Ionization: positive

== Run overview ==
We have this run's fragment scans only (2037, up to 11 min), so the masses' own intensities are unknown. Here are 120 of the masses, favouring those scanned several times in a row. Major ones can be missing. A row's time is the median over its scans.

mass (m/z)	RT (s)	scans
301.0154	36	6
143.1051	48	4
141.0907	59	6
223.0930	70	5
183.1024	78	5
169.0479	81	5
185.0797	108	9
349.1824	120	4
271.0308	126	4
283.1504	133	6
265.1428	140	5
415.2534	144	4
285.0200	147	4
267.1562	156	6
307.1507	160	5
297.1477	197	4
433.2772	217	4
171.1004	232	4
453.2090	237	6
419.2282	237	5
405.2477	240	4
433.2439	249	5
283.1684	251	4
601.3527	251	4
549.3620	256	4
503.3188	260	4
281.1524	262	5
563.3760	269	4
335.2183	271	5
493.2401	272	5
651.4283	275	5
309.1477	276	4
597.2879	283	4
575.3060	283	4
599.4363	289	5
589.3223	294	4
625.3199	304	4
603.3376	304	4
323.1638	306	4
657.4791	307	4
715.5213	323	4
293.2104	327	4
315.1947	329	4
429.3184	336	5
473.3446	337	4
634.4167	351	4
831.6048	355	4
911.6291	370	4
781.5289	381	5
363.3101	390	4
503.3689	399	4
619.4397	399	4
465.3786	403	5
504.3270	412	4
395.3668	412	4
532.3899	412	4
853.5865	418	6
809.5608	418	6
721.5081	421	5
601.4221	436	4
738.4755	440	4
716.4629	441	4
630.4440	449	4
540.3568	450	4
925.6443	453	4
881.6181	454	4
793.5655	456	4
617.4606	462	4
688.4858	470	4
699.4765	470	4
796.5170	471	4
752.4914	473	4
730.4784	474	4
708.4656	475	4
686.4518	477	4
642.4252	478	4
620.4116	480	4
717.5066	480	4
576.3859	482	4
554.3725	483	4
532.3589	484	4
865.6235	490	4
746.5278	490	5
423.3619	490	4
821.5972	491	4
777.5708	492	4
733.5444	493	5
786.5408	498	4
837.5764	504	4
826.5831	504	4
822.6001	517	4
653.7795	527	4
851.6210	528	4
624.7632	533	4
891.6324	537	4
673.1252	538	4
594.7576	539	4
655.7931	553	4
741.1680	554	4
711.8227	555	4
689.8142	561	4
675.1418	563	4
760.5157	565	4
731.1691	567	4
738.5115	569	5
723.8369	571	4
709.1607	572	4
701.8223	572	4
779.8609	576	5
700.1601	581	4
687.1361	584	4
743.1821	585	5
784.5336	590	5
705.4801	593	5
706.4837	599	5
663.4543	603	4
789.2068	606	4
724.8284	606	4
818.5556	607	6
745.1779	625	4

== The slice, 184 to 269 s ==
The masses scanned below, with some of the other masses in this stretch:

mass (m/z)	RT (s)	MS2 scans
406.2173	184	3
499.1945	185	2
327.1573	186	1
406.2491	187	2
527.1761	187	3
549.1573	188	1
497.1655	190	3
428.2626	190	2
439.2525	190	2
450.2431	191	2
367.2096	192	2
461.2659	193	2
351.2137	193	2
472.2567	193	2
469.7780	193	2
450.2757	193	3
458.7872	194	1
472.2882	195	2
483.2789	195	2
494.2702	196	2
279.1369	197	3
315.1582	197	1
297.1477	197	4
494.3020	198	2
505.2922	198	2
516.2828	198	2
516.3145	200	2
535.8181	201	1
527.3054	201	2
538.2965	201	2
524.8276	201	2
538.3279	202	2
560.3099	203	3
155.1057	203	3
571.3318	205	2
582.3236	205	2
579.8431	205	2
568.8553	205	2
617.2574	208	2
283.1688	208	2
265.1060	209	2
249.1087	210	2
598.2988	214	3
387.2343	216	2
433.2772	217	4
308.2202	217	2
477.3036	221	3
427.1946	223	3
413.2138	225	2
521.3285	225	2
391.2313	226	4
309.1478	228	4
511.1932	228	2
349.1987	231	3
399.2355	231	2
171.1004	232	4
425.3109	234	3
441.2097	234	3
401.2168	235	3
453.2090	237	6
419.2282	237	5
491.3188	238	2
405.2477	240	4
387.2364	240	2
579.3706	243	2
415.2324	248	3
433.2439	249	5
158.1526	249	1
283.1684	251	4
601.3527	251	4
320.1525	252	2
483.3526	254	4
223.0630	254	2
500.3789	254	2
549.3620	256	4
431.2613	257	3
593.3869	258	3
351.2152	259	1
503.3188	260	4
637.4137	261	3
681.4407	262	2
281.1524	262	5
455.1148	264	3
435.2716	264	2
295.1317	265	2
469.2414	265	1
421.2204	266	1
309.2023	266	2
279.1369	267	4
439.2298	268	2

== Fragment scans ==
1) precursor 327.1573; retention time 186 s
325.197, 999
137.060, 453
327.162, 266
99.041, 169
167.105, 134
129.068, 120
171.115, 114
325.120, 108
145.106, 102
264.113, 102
Composition C20H23O4+; not identified further. A better scan would help confirm this. Some main peaks are unassigned, so the spectrum may be mixed.

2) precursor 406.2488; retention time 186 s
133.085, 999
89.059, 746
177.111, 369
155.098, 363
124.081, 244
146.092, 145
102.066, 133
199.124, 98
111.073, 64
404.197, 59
Small ions: 146.092 C5H12N3O2+, 89.059 C4H9O2+. Commonly read as 89.059 (polyethylene glycol unit), though other structures fit.

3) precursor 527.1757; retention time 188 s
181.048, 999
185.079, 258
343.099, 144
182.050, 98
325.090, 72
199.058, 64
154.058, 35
Ion C24H31O13+, likely [M+H]+ of C24H30O13; structure open. A better scan would help confirm this. (p = 0.78).
Chance of each structure for C24H30O13 [M+H]+: COc1cc(C(=O)OCC2OC(Oc3cc(OC)c(OC)c(OC)c3)C(O)C(O)C2O)cc(OC)c1O 0.19 | COc1cc(OC)c(OC2OC(COC(=O)c3cc(OC)c(O)c(OC)c3)C(O)C(O)C2O)c(OC)c1 (in silico) 0.03 | other 0.78
Annotated peaks: 181.048 C9H9O4+ | 325.090 C15H17O8+

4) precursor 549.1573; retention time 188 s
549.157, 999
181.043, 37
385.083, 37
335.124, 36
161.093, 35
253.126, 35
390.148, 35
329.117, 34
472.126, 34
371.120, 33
Appears at about the same time as scan 3, and together they fit one molecule, C24H30O13, as [M+H]+ there and [M+Na]+ here. So this ion is probably C24H30NaO13+.

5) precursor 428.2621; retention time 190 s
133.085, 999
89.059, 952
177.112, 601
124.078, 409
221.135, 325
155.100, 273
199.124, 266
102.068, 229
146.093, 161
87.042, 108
Tentative composition C22H38NO7+. A better scan would help confirm this.

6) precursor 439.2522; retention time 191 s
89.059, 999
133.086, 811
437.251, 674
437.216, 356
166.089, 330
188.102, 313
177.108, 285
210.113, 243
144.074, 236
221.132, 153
Small ions: 133.086 C6H13O3+, 89.059 C4H9O2+. Commonly read as 133.086 (polyethylene glycol unit), 89.059 (polyethylene glycol unit), though other structures fit.

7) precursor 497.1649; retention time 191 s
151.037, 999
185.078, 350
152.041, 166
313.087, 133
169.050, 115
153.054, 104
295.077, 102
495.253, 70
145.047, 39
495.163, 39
Composition C23H29O12+; not identified further. A better scan would help confirm this. Some main peaks are unassigned, so the spectrum may be mixed.

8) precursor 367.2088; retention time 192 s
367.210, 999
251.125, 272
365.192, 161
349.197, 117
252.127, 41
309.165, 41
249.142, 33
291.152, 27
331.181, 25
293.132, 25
Tentative composition C18H32NaO6+. (p = 0.82).
Annotated peaks: 251.125 C12H20NaO4+ | 349.197 C18H30NaO5+ (H2O lost) | 367.210 C18H32NaO6+ precursor

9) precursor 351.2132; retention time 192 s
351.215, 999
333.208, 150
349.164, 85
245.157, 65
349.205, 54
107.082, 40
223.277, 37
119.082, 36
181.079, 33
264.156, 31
Small ions: 107.082 C3H11N2O2+.

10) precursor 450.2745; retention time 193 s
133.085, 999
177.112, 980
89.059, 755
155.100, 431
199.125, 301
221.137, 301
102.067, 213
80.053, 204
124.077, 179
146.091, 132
Small ions: 89.059 C4H9O2+. Commonly read as 89.059 (polyethylene glycol unit), though other structures fit.

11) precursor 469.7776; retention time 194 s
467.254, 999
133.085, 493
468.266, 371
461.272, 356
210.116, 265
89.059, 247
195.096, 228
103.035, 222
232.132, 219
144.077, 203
Small ions: 144.077 C5H10N3O2+, 89.059 C4H9O2+. Commonly read as 89.059 (polyethylene glycol unit), though other structures fit.

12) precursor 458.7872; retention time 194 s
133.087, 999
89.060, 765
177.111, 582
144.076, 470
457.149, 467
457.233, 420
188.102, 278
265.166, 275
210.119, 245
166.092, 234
Small ions: 144.076 C5H10N3O2+, 89.060 C4H9O2+. Commonly read as 89.060 (polyethylene glycol unit), though other structures fit.

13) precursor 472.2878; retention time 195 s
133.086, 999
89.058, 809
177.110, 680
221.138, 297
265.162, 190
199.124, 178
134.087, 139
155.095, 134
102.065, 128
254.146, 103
Tentative composition C24H42NO8+. A better scan would help confirm this.

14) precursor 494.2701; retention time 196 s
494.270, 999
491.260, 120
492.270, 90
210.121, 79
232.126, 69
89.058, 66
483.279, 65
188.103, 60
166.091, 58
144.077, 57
Tentative composition C24H41NNaO8+. This ion alone may not settle the call.

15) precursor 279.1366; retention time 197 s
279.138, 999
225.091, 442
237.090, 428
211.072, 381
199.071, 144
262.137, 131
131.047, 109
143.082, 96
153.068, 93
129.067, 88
Composition C19H19O2+; not identified further. A better scan would help confirm this.

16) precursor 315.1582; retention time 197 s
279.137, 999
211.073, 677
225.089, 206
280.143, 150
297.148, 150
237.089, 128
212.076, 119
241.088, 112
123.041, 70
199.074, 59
Tentative composition C19H23O4+. A better scan would help confirm this.

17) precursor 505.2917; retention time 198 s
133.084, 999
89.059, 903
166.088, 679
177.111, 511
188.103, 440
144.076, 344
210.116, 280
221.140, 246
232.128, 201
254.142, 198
Small ions: 144.076 C5H10N3O2+, 89.059 C4H9O2+. Commonly read as 89.059 (polyethylene glycol unit), though other structures fit.

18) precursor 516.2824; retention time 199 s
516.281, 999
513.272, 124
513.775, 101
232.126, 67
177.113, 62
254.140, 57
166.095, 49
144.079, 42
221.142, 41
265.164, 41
Tentative composition C22H46NO10S+. A better scan would help confirm this.

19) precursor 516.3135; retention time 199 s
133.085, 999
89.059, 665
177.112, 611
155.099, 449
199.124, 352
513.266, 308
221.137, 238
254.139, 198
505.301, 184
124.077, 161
Small ions: 89.059 C4H9O2+. Commonly read as 89.059 (polyethylene glycol unit), though other structures fit.

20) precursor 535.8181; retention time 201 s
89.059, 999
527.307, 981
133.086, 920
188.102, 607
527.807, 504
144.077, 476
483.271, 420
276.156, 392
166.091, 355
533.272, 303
Small ions: 144.077 C5H10N3O2+, 133.086 C6H13O3+, 89.059 C4H9O2+. Commonly read as 133.086 (polyethylene glycol unit), 89.059 (polyethylene glycol unit), though other structures fit.

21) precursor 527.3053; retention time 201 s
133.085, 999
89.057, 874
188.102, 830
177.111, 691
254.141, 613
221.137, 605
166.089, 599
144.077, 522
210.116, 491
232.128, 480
Tentative composition C24H47O12+. A better scan would help confirm this. Some main peaks are unassigned, so the spectrum may be mixed.

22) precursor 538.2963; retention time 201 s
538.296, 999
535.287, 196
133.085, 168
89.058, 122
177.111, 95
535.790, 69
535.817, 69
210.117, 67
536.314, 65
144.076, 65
Tentative composition C26H45NNaO9+. This ion alone may not settle the call.

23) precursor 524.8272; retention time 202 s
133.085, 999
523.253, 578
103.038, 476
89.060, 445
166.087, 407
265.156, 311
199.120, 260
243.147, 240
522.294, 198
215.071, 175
Small ions: 103.038 C4H7O3+, 89.060 C4H9O2+. Commonly read as 89.060 (polyethylene glycol unit), though other structures fit.

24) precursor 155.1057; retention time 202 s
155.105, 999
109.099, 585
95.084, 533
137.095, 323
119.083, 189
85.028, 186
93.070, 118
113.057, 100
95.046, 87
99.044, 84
Tentative composition C9H15O2+. A better scan would help confirm this.

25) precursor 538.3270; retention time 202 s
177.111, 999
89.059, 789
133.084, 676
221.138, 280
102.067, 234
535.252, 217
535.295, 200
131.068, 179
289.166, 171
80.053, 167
Not annotated.

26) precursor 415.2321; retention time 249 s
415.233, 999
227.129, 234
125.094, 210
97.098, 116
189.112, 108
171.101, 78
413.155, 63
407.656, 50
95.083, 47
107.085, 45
Tentative composition C21H35O8+. A better scan would help confirm this.

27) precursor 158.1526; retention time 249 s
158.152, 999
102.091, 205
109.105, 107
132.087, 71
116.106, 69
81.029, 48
Neutral losses: C3H6 to 116.106, C4H8 to 102.091.

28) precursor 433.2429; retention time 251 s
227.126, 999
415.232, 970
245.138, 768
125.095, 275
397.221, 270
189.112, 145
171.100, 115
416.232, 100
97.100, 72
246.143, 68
Tentative composition C21H37O9+.
Annotated peaks: 125.095 C8H13O+ | 189.112 C9H17O4+ | 227.126 C12H19O4+ | 245.138 C12H21O5+ | 397.221 C21H33O7+ (2 H2O lost) | 415.232 C21H35O8+ (H2O lost)

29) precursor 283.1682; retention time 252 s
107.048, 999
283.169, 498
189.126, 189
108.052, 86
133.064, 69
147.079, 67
Composition C19H23O2+; not identified further. A better scan would help confirm this. (p = 0.91).
Annotated peaks: 107.048 C7H7O+ | 133.064 C9H9O+ | 283.169 C19H23O2+ precursor

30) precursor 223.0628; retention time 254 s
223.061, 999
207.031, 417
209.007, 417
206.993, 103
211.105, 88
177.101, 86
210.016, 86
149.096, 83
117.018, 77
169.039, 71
Likely siloxane background ion. A better scan would help confirm this. (p = 0.93)

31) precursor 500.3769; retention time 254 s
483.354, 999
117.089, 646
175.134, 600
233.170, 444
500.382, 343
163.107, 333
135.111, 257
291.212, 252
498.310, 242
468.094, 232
Tentative composition C24H54NO9+. A better scan would help confirm this. Some main peaks are unassigned, so the spectrum may be mixed.

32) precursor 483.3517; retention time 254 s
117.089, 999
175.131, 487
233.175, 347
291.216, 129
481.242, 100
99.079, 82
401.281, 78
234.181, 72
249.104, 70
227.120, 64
Composition C24H51O9+; not identified further.

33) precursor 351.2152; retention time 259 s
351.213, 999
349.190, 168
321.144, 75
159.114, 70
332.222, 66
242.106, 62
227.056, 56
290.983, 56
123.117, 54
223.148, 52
Small ions: 123.117 C9H15+.

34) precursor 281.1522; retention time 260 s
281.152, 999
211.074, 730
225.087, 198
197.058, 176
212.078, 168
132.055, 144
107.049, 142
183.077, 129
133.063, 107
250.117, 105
Composition C19H21O2+; not identified further. A better scan would help confirm this.

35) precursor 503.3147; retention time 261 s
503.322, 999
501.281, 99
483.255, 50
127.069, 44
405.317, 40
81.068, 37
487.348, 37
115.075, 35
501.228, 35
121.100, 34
Small ions: 121.100 C9H13+.

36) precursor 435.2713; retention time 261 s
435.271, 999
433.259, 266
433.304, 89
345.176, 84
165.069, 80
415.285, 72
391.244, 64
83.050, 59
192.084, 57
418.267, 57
Tentative composition C23H40NaO6+. A better scan would help confirm this.

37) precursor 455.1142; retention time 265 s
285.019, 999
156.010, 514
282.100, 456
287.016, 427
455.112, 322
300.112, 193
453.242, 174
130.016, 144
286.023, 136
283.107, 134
Ion C19H24ClN4O5S+, likely [M+H]+ of C19H23ClN4O5S; structure open. (p = 0.77).
Chance of each structure for C19H23ClN4O5S [M+H]+: O=C(O)CCCCCCCC(=O)Nc1ccc(S(=O)(=O)Nc2ccc(Cl)nn2)cc1 (in silico) 0.18 | other 0.82
Annotated peaks: 130.016 C4H5ClN3+ | 156.010 C4H4N4OS+• | 282.100 C13H17ClN3O2+ | 285.019 C10H10ClN4O2S+ | 287.016 C15H10ClNOS+• | 455.112 C19H24ClN4O5S+ precursor

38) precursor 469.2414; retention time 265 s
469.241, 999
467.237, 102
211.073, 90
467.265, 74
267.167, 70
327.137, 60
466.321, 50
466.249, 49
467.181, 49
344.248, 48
Tentative composition C22H38NaO9+. This ion alone may not settle the call.

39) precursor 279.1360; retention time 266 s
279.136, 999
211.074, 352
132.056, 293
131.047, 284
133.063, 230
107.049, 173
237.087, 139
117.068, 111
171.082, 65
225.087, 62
Neutral losses: C5H8 to 211.074. Small ions: 107.049 C7H7O+.

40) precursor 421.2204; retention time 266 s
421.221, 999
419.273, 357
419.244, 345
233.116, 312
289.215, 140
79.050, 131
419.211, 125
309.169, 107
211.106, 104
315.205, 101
Tentative composition C21H34NaO7+. A better scan would help confirm this.

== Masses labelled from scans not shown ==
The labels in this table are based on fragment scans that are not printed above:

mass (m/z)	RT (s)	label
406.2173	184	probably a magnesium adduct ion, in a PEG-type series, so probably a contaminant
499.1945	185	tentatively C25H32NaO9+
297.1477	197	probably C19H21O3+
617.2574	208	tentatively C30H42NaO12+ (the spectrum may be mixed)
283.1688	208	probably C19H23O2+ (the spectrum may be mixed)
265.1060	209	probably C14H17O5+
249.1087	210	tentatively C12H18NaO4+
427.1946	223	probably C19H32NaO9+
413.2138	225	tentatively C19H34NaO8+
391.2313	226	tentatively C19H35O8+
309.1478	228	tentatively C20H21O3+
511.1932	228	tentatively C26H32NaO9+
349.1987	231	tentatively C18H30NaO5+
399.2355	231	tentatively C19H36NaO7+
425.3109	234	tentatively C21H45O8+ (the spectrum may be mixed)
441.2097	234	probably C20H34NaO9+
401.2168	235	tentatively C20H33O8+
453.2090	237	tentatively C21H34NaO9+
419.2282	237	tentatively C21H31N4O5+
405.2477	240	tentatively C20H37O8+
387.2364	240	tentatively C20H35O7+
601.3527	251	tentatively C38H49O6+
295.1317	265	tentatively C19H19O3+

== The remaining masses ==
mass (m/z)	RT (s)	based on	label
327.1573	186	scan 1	probably C20H23O4+ (the spectrum may be mixed)
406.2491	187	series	probably a PEG-type polymer or detergent, in a series with steps of C2H4O
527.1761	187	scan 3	probably C24H30O13 [M+H]+
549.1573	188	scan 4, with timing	probably [M+Na]+ of the molecule that gives 527.1761 (C24H30O13)
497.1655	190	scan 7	probably C23H29O12+ (the spectrum may be mixed)
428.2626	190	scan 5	tentatively C22H38NO7+, in a PEG-type series, so probably a contaminant
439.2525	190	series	probably a PEG-type polymer or detergent, in a series with steps of C2H4O
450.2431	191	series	probably a PEG-type polymer or detergent, in a series with steps of C2H4O
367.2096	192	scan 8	tentatively C18H32NaO6+
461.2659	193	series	probably a PEG-type polymer or detergent, in a series with steps of C2H4O
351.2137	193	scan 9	unassigned
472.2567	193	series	probably a PEG-type polymer or detergent, in a series with steps of C2H4O
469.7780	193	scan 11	unassigned
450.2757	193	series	probably a PEG-type polymer or detergent, in a series with steps of C2H4O
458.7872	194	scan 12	unassigned
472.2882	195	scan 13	tentatively C24H42NO8+, in a PEG-type series, so probably a contaminant
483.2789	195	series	probably a PEG-type polymer or detergent, in a series with steps of C2H4O
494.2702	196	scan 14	tentatively C24H41NNaO8+, in a PEG-type series, so probably a contaminant
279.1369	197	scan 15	probably C19H19O2+
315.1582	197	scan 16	tentatively C19H23O4+
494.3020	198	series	probably a PEG-type polymer or detergent, in a series with steps of C2H4O
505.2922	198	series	probably a PEG-type polymer or detergent, in a series with steps of C2H4O
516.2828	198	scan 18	tentatively C22H46NO10S+, in a PEG-type series, so probably a contaminant
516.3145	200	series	probably a PEG-type polymer or detergent, in a series with steps of C2H4O
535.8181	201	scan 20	unassigned
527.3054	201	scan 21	tentatively C24H47O12+ (the spectrum may be mixed), in a PEG-type series, so probably a contaminant
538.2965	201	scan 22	tentatively C26H45NNaO9+, in a PEG-type series, so probably a contaminant
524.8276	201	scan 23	unassigned
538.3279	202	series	probably a PEG-type polymer or detergent, in a series with steps of C2H4O
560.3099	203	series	probably a PEG-type polymer or detergent, in a series with steps of C2H4O
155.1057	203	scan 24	tentatively C9H15O2+
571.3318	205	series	probably a PEG-type polymer or detergent, in a series with steps of C2H4O
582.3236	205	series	probably a PEG-type polymer or detergent, in a series with steps of C2H4O
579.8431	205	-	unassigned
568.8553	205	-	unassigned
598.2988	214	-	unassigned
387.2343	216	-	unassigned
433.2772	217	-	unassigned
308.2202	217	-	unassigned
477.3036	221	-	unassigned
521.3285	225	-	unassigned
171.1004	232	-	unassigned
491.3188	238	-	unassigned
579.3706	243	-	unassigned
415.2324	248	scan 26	tentatively C21H35O8+
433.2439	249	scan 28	tentatively C21H37O9+
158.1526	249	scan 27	unassigned
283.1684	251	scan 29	probably C19H23O2+
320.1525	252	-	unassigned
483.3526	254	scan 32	probably C24H51O9+
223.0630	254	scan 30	probably a siloxane background ion
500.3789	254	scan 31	tentatively C24H54NO9+ (the spectrum may be mixed)
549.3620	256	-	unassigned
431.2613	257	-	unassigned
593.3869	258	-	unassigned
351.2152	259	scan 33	unassigned
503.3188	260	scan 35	unassigned
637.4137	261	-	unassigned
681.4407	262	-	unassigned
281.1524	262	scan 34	probably C19H21O2+
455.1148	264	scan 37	probably C19H23ClN4O5S [M+H]+
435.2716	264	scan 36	tentatively C23H40NaO6+
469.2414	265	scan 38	tentatively C22H38NaO9+
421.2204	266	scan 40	tentatively C21H34NaO7+
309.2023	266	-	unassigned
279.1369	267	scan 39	unassigned
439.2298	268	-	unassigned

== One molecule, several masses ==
- At 187 s, 2 masses probably come from one molecule, C24H30O13: 527.1761 [M+H]+ and 549.1573 [M+Na]+.